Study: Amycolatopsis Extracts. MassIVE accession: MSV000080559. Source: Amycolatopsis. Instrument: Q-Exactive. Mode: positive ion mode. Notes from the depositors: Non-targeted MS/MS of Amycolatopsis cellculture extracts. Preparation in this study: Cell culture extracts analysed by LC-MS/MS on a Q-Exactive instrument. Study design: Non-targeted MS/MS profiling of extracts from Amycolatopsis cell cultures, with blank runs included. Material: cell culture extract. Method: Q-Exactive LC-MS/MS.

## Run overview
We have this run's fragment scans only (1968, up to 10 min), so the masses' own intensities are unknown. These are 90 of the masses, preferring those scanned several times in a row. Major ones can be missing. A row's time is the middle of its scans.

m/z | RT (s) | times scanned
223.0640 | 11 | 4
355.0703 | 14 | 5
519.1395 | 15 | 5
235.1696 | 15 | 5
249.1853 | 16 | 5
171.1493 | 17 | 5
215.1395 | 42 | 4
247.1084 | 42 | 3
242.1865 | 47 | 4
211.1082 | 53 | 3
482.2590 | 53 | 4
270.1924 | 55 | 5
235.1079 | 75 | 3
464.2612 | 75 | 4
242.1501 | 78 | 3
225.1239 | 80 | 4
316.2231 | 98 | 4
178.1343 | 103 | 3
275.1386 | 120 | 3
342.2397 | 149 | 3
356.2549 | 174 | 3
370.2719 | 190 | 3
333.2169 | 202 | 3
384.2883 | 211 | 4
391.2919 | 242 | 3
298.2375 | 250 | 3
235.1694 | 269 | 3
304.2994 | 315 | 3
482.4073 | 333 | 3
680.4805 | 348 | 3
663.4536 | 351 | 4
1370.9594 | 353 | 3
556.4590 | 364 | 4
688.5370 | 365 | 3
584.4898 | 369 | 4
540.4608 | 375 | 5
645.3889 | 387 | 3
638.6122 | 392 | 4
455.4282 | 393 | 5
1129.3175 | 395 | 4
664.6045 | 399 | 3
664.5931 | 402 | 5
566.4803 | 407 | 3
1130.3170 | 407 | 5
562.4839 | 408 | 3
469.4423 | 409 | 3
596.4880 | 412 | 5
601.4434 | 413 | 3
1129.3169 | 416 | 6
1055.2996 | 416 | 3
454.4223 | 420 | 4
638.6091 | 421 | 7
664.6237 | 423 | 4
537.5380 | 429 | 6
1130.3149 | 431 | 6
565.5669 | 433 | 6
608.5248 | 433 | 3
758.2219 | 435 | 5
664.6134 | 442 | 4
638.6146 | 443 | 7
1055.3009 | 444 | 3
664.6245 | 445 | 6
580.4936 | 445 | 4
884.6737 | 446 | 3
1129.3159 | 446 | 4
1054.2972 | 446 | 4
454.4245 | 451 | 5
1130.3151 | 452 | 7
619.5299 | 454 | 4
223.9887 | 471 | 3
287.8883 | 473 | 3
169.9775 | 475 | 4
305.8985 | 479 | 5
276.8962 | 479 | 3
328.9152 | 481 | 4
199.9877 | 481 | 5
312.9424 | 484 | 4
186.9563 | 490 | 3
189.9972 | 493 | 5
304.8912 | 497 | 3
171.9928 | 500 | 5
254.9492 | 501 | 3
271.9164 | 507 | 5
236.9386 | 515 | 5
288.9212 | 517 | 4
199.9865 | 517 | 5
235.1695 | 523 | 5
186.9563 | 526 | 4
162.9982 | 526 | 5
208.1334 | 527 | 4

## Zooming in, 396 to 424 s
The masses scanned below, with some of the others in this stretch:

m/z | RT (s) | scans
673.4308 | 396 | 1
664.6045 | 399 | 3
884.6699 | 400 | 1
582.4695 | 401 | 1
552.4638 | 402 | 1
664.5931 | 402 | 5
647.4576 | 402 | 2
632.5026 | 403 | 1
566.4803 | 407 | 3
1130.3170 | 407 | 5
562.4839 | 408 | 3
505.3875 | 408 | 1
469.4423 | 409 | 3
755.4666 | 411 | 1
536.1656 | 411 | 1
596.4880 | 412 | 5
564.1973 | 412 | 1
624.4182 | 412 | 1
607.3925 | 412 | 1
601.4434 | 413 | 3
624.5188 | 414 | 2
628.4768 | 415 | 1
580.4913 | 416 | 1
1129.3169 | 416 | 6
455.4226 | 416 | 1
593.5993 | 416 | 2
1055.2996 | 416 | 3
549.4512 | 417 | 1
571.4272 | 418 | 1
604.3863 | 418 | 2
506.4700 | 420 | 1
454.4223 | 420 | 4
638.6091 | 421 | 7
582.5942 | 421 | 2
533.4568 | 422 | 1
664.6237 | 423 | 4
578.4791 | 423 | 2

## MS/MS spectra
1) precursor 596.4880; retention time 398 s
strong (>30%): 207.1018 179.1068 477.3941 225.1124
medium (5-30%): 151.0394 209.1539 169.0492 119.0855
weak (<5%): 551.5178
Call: C35H66NO6+; most likely C35H62O6 as [M+NH4]+. No structure assigned. Estimated probability 0.94.
Assigned peaks:
477.3941: C30H53O4+
225.1124: C12H17O4+
209.1539: C13H21O2+
207.1018: C12H15O3+
179.1068: C11H15O2+
169.0492: C8H9O4+
151.0394: C8H7O3+
119.0855: C9H11+

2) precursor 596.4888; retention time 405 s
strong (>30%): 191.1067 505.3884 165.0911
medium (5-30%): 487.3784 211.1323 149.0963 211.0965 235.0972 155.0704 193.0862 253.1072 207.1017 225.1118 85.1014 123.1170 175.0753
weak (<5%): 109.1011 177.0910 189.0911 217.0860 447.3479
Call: C35H66NO6+; most likely C35H62O6 as [M+NH4]+. No structure assigned. Estimated probability 0.81.
Chance of each structure for C35H62O6 [M+NH4]+:
CCCCCCCCCCCCCCCCCCOC(=O)CC1OC2OC3(C)CCC4C(C)CCC(C1C)C24OO3, p=28%
CCCCCCCCCOc1c(O)c(OC(=O)O)c(CCCCC)c(CCCCC)c1OCCCCCCCCC, p=6%
something else, p=66%
Assigned peaks:
253.1072: C13H17O5+
235.0972: C13H15O4+
225.1118: C12H17O4+
217.0860: C13H13O3+
211.1323: C12H19O3+
211.0965: C11H15O4+
207.1017: C12H15O3+
193.0862: C11H13O3+
191.1067: C12H15O2+
189.0911: C12H13O2+
177.0910: C11H13O2+
175.0753: C11H11O2+
165.0911: C10H13O2+
155.0704: C8H11O3+
149.0963: C10H13O+
123.1170: C9H15+
109.1011: C8H13+
85.1014: C6H13+

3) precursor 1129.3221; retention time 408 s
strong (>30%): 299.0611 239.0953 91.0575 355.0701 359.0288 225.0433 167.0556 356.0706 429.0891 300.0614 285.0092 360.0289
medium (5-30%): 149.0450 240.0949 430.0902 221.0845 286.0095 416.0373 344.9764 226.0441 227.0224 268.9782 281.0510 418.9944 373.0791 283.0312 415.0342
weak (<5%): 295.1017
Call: Likely siloxane background ion. Estimated probability 0.95.

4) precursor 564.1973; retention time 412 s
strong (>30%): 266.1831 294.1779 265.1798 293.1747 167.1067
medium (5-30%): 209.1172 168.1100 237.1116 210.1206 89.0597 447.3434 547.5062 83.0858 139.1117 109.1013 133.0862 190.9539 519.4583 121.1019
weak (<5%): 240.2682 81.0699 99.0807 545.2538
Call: By mass alone: 133.0862 C6H13O3+, 121.1019 C9H13+, 109.1013 C8H13+, 89.0597 C4H9O2+, 83.0858 C6H11+. No formula scored well. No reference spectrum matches.

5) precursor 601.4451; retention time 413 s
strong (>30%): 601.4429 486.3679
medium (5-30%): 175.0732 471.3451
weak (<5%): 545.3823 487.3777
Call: This mass peaks at the same time as that of scan 1, and the two masses fit one molecule, C35H62O6, as [M+NH4]+ there and [M+Na]+ here. The ion is then C35H62NaO6+.
Assigned peaks:
601.4429: C35H62NaO6+ precursor
545.3823: C31H54NaO6+ (C4H8 lost)
486.3679: C29H51NaO4+•
471.3451: C28H48NaO4+
175.0732: C9H12NaO2+

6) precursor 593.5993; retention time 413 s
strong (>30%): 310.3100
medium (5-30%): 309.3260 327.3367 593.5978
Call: [M+H]+ of C38H76N2O2; probably CCCCCCCCCCCCCCCCCC(=O)NCCNC(=O)CCCCCCCCCCCCCCCCC or a near isomer. Estimated probability 0.75.
Assigned peaks:
593.5978: C38H77N2O2+ precursor
327.3367: C20H43N2O+
310.3100: C20H40NO+
309.3260: C20H41N2+

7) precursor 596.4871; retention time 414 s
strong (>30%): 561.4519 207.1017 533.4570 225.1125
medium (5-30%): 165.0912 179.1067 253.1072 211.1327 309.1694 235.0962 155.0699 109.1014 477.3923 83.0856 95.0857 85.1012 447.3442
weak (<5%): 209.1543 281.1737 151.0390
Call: C35H66NO6+; most likely C35H62O6 as [M+NH4]+. No structure assigned. Estimated probability 0.98.
Assigned peaks:
561.4519: C35H61O5+ (H2O + NH3 lost)
533.4570: C34H61O4+ (CH5NO2 lost)
477.3923: C30H53O4+
309.1694: C17H25O5+
281.1737: C16H25O4+
253.1072: C13H17O5+
235.0962: C13H15O4+
225.1125: C12H17O4+
211.1327: C12H19O3+
209.1543: C13H21O2+
207.1017: C12H15O3+
179.1067: C11H15O2+
165.0912: C10H13O2+
155.0699: C8H11O3+
151.0390: C8H7O3+
109.1014: C8H13+
95.0857: C7H11+
85.1012: C6H13+
83.0856: C6H11+

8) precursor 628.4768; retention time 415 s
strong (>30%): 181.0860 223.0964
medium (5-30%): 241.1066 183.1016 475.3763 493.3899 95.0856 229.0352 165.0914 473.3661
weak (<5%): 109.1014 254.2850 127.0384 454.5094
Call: By mass alone: 95.0856 C7H11+. Ranked ion formulas (unconfirmed): C33H67NNaO8+ 0.12. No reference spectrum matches.

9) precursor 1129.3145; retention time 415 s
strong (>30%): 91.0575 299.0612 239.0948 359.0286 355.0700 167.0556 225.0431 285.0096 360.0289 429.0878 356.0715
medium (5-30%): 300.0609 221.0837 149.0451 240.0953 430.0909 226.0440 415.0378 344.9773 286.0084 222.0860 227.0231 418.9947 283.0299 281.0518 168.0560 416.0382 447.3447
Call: Likely siloxane background ion. Estimated probability 0.95.

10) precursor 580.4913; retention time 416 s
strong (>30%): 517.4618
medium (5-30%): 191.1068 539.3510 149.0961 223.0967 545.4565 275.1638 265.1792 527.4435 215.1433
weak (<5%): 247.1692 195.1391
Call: C35H66NO5+; most likely C35H62O5 as [M+NH4]+. No structure assigned. This scan alone may not settle the call. Estimated probability 0.79.
Assigned peaks:
545.4565: C35H61O4+ (H2O + NH3 lost)
517.4618: C34H61O3+ (CH5NO2 lost)
275.1638: C17H23O3+
265.1792: C16H25O3+
247.1692: C16H23O2+
223.0967: C12H15O4+
215.1433: C15H19O+
195.1391: C12H19O2+
191.1068: C12H15O2+
149.0961: C10H13O+

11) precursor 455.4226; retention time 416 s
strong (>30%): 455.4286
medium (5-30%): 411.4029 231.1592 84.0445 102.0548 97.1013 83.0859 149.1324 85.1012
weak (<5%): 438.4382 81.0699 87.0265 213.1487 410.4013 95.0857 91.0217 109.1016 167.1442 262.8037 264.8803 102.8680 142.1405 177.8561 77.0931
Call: By mass alone: 149.1324 C11H17+, 109.1016 C8H13+, 102.0548 C4H8NO2+, 97.1013 C7H13+, 95.0857 C7H11+, 85.1012 C6H13+, 84.0445 C4H6NO+, 83.0859 C6H11+, 81.0699 C6H9+. No formula scored well. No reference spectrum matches.

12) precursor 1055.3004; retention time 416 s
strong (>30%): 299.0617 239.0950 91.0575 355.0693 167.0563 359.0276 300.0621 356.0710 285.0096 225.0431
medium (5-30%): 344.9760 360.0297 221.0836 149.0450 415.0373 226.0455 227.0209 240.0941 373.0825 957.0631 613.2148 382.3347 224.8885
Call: Likely siloxane background ion. Estimated probability 0.95.

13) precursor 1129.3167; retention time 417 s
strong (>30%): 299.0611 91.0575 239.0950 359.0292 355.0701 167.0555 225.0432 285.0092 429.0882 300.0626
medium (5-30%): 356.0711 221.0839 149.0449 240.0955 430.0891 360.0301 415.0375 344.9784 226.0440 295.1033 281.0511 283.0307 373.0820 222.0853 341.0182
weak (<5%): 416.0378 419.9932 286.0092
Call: Likely siloxane background ion. Estimated probability 0.95.

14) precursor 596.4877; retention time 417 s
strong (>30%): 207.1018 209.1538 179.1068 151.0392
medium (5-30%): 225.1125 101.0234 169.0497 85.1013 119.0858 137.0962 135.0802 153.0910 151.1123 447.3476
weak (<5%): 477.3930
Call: C35H66NO6+; most likely C35H62O6 as [M+NH4]+. No structure assigned. Estimated probability 0.93.
Assigned peaks:
477.3930: C30H53O4+
225.1125: C12H17O4+
209.1538: C13H21O2+
207.1018: C12H15O3+
179.1068: C11H15O2+
169.0497: C8H9O4+
153.0910: C9H13O2+
151.1123: C10H15O+
151.0392: C8H7O3+
137.0962: C9H13O+
135.0802: C9H11O+
119.0858: C9H11+
101.0234: C4H5O3+
85.1013: C6H13+

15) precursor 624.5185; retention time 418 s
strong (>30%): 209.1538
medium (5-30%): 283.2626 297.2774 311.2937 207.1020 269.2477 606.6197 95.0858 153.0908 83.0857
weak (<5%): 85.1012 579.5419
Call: By mass alone: 95.0858 C7H11+, 83.0857 C6H11+. Ranked ion formulas (unconfirmed): C37H70NO6+ 0.32. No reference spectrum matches.

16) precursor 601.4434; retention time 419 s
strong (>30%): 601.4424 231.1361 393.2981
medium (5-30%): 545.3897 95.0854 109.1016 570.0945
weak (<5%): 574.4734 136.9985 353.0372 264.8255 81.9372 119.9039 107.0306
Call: This mass peaks at the same time as that of scan 1, and together they fit one molecule, C35H62O6, as [M+NH4]+ there and [M+Na]+ here. That would make the ion C35H62NaO6+.
Assigned peaks:
601.4424: C35H62NaO6+ precursor
393.2981: C22H42NaO4+
231.1361: C13H20NaO2+
109.1016: C8H13+
95.0854: C7H11+

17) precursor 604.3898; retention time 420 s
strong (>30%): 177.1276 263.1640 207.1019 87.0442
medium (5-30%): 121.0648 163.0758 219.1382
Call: By mass alone: 87.0442 C4H7O2+. Ranked ion formulas (unconfirmed): C27H58NO13+ 0.45. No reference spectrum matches.

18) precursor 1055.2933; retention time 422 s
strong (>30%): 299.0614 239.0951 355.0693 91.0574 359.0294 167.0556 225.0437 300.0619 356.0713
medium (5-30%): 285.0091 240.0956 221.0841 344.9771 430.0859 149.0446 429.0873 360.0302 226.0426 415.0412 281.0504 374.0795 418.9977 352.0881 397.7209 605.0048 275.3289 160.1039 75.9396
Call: Likely siloxane background ion. Estimated probability 0.95.

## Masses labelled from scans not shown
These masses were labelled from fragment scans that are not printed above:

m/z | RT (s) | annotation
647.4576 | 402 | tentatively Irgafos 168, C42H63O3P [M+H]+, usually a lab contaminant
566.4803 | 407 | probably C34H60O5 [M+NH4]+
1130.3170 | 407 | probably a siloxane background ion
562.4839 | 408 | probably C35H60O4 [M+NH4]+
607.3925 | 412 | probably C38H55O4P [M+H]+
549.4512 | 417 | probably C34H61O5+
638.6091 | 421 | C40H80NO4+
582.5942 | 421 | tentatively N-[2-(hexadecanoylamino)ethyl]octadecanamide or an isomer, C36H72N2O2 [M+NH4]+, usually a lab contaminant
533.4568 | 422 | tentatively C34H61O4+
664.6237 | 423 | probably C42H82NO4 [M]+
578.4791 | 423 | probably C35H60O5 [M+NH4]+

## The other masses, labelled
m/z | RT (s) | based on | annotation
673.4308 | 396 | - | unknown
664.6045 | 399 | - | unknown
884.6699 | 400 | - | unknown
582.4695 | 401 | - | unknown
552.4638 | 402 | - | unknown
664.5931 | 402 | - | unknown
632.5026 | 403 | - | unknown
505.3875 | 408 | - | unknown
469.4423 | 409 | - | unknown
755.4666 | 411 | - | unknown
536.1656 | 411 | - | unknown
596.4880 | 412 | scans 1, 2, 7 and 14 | probably C35H62O6 [M+NH4]+
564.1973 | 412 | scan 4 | unknown
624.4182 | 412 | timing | probably [M+NH4]+ of the molecule that gives 607.3925 (C38H55O4P)
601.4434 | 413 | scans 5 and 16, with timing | probably [M+Na]+ of the molecule that gives 596.4880 (C35H62O6)
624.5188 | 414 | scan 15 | unknown
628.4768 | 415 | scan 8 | unknown
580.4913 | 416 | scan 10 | probably C35H62O5 [M+NH4]+
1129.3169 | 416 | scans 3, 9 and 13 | probably a siloxane background ion
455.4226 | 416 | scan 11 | unknown
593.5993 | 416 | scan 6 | likely CCCCCCCCCCCCCCCCCC(=O)NCCNC(=O)CCCCCCCCCCCCCCCCC or an isomer, C38H76N2O2 [M+H]+, usually a lab contaminant
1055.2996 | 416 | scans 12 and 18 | probably a siloxane background ion
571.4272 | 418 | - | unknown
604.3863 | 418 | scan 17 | unknown
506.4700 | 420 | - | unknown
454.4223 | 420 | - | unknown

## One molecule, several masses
- At 412 s, 2 masses probably come from one molecule, C35H62O6: 596.4880 [M+NH4]+ and 601.4434 [M+Na]+.
- At 412 s, 2 masses probably come from one molecule, C38H55O4P: 607.3925 [M+H]+ and 624.4182 [M+NH4]+.